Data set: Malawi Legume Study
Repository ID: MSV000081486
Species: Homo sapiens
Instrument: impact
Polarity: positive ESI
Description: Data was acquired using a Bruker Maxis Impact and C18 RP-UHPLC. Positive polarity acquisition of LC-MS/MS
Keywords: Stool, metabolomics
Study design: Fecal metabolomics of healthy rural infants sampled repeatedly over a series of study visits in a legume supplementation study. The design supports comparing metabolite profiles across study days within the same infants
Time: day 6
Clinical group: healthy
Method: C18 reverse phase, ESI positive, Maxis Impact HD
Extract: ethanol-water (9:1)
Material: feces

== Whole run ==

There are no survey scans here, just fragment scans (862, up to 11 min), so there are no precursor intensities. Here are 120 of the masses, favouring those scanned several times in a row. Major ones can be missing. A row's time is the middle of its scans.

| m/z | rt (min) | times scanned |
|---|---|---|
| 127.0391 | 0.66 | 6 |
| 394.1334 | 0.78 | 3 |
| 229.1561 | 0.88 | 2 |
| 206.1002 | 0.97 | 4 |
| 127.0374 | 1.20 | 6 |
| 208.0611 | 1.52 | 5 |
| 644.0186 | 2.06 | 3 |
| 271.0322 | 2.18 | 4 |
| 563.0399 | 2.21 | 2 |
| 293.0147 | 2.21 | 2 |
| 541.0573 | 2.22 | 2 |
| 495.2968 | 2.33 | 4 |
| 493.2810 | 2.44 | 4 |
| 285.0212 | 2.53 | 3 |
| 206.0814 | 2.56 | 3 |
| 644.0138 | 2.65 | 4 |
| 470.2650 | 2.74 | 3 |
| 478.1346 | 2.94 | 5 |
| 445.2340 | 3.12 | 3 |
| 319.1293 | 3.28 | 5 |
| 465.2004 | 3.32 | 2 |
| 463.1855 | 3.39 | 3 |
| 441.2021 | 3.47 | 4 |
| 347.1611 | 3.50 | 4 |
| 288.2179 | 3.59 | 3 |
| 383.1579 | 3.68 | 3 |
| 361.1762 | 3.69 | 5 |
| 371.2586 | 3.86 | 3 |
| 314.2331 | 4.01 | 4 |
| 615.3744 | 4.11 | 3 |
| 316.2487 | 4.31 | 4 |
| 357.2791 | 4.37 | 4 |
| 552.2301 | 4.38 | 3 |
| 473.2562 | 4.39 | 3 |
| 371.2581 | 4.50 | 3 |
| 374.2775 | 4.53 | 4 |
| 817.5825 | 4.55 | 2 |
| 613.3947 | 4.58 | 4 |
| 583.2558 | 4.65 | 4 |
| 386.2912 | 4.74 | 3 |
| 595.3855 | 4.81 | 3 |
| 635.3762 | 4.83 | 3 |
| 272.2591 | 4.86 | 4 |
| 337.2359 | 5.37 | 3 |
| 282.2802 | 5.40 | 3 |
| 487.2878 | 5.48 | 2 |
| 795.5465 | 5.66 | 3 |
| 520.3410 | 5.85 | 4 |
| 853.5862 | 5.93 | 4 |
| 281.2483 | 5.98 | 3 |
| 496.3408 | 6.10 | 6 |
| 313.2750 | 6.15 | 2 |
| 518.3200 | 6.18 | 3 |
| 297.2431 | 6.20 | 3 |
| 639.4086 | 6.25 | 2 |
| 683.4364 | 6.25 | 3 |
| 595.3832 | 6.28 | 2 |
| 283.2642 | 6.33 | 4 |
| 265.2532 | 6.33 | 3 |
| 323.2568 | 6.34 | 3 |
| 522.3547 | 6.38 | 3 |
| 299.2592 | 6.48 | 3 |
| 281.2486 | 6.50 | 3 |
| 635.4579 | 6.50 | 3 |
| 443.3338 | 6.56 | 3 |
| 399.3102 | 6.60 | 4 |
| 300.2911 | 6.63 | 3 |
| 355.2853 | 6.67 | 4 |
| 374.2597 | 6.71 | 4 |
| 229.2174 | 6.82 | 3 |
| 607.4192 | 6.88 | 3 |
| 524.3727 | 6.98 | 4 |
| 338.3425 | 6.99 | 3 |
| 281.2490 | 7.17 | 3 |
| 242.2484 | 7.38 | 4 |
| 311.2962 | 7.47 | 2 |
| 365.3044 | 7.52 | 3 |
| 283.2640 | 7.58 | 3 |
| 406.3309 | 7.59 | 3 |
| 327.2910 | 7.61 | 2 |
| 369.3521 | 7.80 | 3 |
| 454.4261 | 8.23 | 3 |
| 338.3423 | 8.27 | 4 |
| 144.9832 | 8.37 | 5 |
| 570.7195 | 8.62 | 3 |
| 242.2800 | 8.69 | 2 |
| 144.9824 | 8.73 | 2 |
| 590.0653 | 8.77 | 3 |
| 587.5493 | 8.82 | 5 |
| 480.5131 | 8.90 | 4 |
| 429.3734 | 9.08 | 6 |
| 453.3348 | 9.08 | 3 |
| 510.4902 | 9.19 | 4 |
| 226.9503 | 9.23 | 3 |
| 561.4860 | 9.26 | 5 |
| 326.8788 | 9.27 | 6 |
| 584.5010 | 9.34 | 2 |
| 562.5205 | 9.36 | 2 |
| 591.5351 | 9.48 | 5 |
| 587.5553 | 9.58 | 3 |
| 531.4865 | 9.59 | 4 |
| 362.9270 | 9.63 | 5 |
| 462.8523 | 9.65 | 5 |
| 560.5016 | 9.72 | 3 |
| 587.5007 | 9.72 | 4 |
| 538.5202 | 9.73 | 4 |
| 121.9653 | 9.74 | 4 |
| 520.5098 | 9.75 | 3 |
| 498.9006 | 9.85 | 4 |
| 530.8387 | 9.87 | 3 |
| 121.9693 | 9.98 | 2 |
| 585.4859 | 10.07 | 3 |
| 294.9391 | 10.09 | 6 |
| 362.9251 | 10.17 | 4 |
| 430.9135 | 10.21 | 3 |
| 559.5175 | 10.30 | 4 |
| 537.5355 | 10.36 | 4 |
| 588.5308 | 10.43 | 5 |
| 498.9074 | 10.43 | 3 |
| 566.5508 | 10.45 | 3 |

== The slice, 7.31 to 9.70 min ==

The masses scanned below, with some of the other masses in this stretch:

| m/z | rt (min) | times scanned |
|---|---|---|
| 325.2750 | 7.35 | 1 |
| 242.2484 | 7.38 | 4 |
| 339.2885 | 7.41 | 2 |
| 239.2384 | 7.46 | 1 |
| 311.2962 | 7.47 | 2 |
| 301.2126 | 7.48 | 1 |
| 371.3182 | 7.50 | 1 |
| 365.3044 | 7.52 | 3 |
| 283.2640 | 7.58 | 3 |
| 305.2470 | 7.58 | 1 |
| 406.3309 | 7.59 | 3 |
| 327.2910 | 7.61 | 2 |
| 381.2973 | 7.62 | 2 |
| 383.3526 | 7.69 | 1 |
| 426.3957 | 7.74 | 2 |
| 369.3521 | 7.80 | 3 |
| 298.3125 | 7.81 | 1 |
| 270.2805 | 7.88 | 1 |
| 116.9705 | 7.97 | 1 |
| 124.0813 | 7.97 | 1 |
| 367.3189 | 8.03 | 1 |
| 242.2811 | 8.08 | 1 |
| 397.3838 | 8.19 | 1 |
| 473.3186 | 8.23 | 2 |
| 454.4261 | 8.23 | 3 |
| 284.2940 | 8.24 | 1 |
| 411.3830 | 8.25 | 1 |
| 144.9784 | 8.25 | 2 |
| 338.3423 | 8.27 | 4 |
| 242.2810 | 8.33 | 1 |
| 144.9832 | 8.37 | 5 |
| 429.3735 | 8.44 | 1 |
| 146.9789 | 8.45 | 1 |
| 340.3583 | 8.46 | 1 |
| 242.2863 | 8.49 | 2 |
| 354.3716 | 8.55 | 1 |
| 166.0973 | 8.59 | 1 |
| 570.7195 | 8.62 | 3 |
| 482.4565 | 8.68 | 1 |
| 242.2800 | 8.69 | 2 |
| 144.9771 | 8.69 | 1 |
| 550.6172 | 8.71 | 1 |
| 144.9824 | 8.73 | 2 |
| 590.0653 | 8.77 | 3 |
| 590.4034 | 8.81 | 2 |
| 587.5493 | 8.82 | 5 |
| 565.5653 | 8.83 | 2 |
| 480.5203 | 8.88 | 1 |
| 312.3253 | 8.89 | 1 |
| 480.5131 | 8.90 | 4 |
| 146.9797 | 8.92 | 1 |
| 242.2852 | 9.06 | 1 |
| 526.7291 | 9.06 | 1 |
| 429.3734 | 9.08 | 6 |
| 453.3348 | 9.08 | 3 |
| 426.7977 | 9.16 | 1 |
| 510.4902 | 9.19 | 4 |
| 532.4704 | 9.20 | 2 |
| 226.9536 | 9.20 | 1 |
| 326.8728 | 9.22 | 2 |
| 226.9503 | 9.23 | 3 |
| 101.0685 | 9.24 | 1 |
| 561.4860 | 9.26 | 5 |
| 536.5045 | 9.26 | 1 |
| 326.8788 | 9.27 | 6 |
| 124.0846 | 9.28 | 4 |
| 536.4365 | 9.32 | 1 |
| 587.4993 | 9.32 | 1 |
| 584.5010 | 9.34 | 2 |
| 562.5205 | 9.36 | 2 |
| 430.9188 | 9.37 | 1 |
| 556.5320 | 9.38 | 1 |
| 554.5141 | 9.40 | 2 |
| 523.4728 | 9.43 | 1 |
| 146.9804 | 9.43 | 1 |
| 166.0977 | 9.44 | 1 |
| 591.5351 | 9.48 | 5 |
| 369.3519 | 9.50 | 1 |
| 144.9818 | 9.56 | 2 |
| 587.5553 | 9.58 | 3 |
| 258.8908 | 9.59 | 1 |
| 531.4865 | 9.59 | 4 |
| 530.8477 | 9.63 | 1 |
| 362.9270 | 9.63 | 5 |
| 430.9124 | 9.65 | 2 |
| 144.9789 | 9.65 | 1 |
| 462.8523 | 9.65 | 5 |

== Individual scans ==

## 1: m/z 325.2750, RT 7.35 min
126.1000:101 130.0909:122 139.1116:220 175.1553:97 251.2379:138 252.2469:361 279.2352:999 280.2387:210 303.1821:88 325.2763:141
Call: The ion is C20H37O3+. A better scan would help confirm this. Some main peaks are unassigned, so the spectrum may be mixed.

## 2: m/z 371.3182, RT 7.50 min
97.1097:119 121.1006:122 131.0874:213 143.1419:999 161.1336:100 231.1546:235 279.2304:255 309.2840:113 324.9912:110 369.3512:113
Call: Tentative composition C22H43O4+. A better scan would help confirm this.

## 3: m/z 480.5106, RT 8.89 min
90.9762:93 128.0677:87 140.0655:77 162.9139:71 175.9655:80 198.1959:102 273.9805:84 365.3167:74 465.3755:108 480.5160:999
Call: Tentative composition C32H66NO+. A better scan would help confirm this.

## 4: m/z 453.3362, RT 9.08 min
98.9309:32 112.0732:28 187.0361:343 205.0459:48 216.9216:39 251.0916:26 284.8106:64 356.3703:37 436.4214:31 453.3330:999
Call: Tentative composition C30H45O3+.

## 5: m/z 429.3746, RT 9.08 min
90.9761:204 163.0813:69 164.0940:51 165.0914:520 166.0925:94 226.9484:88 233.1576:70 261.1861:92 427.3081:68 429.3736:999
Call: Tentative composition C29H49O2+. Estimated probability 0.55.
Peak formulas, by exact mass: 165.0914 C10H13O2+; 261.1861 C17H25O2+; 429.3736 precursor

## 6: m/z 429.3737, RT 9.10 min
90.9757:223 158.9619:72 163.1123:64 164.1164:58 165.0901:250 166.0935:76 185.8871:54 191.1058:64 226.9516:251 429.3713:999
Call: Tentative composition C29H49O2+.

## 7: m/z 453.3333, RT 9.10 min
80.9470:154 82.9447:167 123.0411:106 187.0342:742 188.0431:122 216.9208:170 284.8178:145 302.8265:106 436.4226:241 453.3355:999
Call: Tentative composition C30H45O3+. A better scan would help confirm this. Some main peaks are unassigned, so the spectrum may be mixed.

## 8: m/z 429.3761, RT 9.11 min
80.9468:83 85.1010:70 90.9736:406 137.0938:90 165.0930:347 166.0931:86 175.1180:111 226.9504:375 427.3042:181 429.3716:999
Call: Tentative composition C29H49O2+. A better scan would help confirm this. Some main peaks are unassigned, so the spectrum may be mixed.

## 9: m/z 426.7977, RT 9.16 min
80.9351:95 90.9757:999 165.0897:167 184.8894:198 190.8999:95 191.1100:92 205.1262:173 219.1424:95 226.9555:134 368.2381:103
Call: Unassigned.

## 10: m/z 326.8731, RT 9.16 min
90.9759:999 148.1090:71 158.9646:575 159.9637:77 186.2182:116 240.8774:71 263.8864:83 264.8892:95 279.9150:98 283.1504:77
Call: Reads as inorganic or metal-containing ion. A better scan would help confirm this. Estimated probability 0.73.

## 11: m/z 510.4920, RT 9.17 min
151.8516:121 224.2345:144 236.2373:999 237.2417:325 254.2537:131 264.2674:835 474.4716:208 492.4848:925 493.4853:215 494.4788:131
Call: The ion is C32H64NO3+. A better scan would help confirm this.

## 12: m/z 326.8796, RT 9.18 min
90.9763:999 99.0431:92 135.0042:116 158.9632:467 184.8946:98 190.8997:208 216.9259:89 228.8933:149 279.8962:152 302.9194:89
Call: Likely salt cluster ion: C2H6O6Cl2Na4K+. A better scan would help confirm this. Estimated probability 0.92.

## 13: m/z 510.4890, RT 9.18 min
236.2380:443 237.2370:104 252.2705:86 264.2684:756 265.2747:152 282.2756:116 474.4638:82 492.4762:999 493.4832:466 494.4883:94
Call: Tentatively the lipid Cer 32:1;O2 (C32H63NO3, [M+H]+). Estimated probability 0.56.
Peak formulas, by exact mass: 236.2380 C16H30N+; 252.2705 C17H34N+; 264.2684 C18H34N+; 474.4638 C32H60NO+ (loss of 2 H2O); 492.4762 C32H62NO2+ (loss of H2O)

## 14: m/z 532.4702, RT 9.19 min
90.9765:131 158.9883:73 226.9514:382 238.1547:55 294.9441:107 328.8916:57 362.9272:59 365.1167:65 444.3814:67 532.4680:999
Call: Appears at about the same time as scan 13, and the two masses fit one molecule, C32H63NO3, as [M+H]+ there and [M+Na]+ here. That would make the ion C32H63NNaO3+.

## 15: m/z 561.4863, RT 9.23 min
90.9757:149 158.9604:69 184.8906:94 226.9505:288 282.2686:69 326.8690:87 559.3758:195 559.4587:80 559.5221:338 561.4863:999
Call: The ion is C34H66NaO4+. This ion alone may not settle the call.

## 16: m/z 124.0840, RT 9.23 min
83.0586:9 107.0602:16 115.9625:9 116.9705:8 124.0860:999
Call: Tentative composition C4H11N3Na+. A better scan would help confirm this.

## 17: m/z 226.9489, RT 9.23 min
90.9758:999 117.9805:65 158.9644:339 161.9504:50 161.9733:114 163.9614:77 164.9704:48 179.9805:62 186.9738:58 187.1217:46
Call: Reads as salt cluster ion. A better scan would help confirm this. Estimated probability 0.71.

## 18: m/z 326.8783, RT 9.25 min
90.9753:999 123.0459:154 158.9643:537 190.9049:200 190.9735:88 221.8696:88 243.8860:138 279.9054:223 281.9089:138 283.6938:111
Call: Reads as inorganic or metal-containing ion. A better scan would help confirm this. Estimated probability 0.70.

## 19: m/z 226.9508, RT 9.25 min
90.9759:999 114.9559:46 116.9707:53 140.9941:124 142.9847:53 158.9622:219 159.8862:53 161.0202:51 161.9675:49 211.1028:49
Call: Reads as salt cluster ion. A better scan would help confirm this. Estimated probability 0.95.

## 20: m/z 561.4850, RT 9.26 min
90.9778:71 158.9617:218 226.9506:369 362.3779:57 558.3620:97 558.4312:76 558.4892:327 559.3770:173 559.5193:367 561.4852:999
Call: The ion is C34H66NaO4+. This ion alone may not settle the call. Some main peaks are unassigned, so the spectrum may be mixed.

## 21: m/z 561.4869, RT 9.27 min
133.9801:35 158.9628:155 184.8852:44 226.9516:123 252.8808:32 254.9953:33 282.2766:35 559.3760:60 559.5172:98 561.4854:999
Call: The ion is C34H66NaO4+. This ion alone may not settle the call.

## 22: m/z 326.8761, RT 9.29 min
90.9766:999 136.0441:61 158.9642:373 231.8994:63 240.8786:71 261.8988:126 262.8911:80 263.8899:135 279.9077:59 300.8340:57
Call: Likely salt cluster ion: C2H6O6Cl2Na4K+. Estimated probability 0.97.

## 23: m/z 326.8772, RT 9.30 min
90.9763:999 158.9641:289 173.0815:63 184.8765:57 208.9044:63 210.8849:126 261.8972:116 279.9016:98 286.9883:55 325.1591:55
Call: Likely salt cluster ion: C2H6O6Cl2Na4K+. Estimated probability 0.97.

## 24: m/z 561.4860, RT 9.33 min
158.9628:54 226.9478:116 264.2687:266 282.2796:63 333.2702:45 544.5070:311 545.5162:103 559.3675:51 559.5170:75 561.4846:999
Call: Tentative composition C34H66NaO4+. This ion alone may not settle the call.

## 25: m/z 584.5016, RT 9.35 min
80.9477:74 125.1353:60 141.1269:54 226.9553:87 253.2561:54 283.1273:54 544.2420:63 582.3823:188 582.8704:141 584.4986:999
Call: The ion is C36H67NNaO3+. This ion alone may not settle the call.

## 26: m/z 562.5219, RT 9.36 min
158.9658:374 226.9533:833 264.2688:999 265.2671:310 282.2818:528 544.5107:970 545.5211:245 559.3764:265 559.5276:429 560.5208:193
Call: Level 3: Cer 18:1;O2/18:2 | C36H67NO3 | [M+H]+.
Peak formulas, by exact mass: 264.2688 C18H34N+; 544.5107 C36H66NO2+ (loss of H2O)

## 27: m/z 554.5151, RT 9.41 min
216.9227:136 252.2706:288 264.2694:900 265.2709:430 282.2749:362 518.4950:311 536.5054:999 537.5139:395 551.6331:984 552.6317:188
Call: C34H68NO4+; most likely C34H67NO4 as [M+H]+. No structure assigned. A better scan would help confirm this. Estimated probability 0.80.
Peak formulas, by exact mass: 252.2706 C17H34N+; 264.2694 C18H34N+; 518.4950 C34H64NO2+ (loss of 2 H2O); 536.5054 C34H66NO3+ (loss of H2O)

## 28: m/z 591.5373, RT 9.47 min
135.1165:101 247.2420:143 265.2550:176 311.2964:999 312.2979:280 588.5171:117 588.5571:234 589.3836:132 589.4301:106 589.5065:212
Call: Tentative composition C38H71O4+.

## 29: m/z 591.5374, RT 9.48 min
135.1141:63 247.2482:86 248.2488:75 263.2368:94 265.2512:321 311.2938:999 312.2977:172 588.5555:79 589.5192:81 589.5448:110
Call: The ion is C38H71O4+. A better scan would help confirm this. Estimated probability 0.90.
Peak formulas, by exact mass: 263.2368 C18H31O+; 265.2512 C18H33O+; 311.2938 C20H39O2+

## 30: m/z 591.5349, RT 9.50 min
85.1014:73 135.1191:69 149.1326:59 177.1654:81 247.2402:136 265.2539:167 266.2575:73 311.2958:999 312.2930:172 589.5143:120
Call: The ion is C38H71O4+. Estimated probability 0.94.
Peak formulas, by exact mass: 85.1014 C6H13+; 149.1326 C11H17+; 247.2402 C18H31+; 265.2539 C18H33O+; 311.2958 C20H39O2+

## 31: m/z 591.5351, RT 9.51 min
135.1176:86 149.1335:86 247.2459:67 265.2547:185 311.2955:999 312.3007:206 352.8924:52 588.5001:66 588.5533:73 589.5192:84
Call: The ion is C38H71O4+. Estimated probability 0.98.
Peak formulas, by exact mass: 135.1176 C10H15+; 149.1335 C11H17+; 265.2547 C18H33O+; 311.2955 C20H39O2+

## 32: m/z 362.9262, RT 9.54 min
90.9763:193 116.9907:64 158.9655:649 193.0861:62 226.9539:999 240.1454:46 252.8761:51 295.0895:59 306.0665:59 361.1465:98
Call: Reads as salt cluster ion. Estimated probability 0.80.

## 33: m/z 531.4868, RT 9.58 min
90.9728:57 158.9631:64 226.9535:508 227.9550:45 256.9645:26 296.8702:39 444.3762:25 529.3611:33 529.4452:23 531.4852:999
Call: The ion is C32H64N2NaO2+. This ion alone may not settle the call.

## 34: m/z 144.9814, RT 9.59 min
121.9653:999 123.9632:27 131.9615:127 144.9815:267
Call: Reads as inorganic or metal-containing ion. Estimated probability 0.80.

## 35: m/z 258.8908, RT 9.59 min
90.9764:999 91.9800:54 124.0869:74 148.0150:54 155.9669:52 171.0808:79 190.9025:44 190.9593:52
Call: Reads as inorganic or metal-containing ion. Estimated probability 0.80.

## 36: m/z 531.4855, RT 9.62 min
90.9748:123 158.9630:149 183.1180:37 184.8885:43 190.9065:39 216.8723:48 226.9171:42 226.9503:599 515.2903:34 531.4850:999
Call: The ion is C32H64N2NaO2+. This ion alone may not settle the call.

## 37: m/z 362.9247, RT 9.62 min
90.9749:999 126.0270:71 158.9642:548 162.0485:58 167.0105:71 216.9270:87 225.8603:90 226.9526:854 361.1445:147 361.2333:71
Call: Reads as salt cluster ion. Estimated probability 0.80.

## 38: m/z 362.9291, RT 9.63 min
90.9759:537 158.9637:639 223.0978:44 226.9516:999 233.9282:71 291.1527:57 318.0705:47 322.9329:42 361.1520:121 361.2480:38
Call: Reads as salt cluster ion. Estimated probability 0.80.

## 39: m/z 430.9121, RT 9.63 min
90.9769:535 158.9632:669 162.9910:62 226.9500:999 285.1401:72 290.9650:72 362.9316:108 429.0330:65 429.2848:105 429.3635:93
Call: Reads as salt cluster ion. Estimated probability 0.80.

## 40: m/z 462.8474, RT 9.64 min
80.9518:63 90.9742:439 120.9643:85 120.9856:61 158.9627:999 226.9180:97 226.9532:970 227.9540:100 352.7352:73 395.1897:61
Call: Reads as inorganic or metal-containing ion. Estimated probability 0.80.

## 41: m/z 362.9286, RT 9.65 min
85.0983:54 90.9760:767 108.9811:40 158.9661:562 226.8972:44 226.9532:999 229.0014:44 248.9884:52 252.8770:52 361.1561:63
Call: Reads as salt cluster ion. Estimated probability 0.80.

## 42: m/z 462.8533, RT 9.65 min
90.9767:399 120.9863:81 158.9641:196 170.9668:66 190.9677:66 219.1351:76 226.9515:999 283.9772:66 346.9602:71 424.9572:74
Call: Reads as inorganic or metal-containing ion. A better scan would help confirm this. Estimated probability 0.71.

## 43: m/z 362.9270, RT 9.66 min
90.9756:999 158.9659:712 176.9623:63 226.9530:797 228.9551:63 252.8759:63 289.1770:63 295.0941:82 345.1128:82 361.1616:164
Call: Reads as salt cluster ion. Estimated probability 0.80.

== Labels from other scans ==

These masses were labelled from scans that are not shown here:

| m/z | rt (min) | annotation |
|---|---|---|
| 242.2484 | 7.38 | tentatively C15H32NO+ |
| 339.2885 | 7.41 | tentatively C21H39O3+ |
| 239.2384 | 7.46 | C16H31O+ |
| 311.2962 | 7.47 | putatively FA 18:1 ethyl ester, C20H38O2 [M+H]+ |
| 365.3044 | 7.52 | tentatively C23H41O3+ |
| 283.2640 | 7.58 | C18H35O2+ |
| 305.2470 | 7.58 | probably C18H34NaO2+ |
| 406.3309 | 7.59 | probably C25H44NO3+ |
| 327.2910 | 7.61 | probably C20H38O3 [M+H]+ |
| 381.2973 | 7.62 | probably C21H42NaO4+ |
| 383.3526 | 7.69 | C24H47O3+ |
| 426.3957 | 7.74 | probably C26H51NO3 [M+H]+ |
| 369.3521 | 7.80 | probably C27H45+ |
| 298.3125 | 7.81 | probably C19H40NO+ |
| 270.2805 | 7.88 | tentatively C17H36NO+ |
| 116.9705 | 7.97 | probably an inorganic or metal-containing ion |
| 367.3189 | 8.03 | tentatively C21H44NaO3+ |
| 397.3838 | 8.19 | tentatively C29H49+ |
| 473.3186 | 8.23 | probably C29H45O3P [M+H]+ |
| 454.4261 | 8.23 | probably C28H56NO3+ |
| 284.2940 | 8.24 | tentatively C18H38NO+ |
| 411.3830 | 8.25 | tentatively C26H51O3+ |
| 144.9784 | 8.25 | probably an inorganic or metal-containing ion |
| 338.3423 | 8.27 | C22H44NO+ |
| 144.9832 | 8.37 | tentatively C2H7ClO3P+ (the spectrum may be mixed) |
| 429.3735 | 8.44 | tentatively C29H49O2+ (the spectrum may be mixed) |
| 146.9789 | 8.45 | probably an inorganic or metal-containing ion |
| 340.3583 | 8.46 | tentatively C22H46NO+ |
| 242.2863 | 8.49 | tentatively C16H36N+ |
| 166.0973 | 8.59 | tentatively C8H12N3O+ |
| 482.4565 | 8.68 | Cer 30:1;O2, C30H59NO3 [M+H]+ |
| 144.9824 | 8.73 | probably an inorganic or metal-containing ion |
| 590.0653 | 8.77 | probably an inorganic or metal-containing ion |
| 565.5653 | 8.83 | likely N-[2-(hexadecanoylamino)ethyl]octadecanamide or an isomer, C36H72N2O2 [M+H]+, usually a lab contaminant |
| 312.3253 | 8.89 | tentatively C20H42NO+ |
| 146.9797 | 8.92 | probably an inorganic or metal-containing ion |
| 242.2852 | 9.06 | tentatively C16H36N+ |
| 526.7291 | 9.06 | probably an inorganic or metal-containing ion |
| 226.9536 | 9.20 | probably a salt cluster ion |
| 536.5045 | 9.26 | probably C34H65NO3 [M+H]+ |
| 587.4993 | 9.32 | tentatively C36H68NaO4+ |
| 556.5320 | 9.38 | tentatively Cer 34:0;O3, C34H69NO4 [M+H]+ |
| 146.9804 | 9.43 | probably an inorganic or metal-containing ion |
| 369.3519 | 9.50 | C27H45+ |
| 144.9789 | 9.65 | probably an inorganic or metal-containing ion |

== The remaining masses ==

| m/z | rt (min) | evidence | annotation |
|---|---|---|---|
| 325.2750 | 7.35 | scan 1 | probably C20H37O3+ (the spectrum may be mixed) |
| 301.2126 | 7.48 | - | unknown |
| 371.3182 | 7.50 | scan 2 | tentatively C22H43O4+ |
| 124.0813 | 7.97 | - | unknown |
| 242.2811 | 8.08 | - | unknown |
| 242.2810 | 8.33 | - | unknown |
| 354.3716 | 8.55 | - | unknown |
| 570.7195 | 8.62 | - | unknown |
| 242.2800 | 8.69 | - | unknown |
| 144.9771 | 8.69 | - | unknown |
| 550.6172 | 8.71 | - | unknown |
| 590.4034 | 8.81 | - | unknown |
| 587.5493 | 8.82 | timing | probably [M+Na]+ of the molecule that gives 565.5653 (likely N-[2-(hexadecanoylamino)ethyl]octadecanamide or an isomer), usually a lab contaminant |
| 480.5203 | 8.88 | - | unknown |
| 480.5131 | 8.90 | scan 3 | tentatively C32H66NO+ |
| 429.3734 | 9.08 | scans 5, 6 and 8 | tentatively C29H49O2+ |
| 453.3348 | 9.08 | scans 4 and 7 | tentatively C30H45O3+ |
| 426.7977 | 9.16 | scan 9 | unknown |
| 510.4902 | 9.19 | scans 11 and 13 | tentatively Cer 32:1;O2, C32H63NO3 [M+H]+ |
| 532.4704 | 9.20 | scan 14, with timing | probably [M+Na]+ of the molecule that gives 510.4902 (tentatively Cer 32:1;O2) |
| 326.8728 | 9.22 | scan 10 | probably an inorganic or metal-containing ion |
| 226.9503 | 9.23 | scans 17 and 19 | probably a salt cluster ion |
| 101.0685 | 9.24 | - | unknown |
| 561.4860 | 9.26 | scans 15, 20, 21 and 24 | probably C34H66NaO4+ |
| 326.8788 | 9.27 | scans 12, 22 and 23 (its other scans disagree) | probably a salt cluster ion |
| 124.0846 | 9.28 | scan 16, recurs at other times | tentatively C4H11N3Na+ (perhaps background, or a peak's tail) |
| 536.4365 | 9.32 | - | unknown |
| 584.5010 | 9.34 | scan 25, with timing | probably [M+Na]+ of the molecule that gives 562.5205 (Cer 18:1;O2/18:2) |
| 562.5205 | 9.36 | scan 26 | Cer 18:1;O2/18:2, C36H67NO3 [M+H]+ |
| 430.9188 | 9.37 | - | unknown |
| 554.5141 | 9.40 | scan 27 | probably C34H67NO4 [M+H]+ |
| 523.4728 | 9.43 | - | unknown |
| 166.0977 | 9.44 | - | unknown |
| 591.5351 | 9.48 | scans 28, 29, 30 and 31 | tentatively C38H71O4+ |
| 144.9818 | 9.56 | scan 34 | probably an inorganic or metal-containing ion |
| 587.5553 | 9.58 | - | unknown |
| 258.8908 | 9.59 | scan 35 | probably an inorganic or metal-containing ion |
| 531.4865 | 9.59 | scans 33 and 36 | probably C32H64N2NaO2+ |
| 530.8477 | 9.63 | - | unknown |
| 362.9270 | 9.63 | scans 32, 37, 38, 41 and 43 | probably a salt cluster ion |
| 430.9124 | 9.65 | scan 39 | probably a salt cluster ion |
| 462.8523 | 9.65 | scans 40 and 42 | probably an inorganic or metal-containing ion |

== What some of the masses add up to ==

- At 8.83 min, 2 masses probably come from one molecule, likely N-[2-(hexadecanoylamino)ethyl]octadecanamide or an isomer (C36H72N2O2), usually a lab contaminant: 565.5653 [M+H]+ and 587.5493 [M+Na]+.
- At 9.19 min, 2 masses probably come from one molecule, tentatively Cer 32:1;O2 (C32H63NO3): 510.4902 [M+H]+ and 532.4704 [M+Na]+.
- At 9.36 min, 2 masses probably come from one molecule, Cer 18:1;O2/18:2 (C36H67NO3): 562.5205 [M+H]+ and 584.5010 [M+Na]+.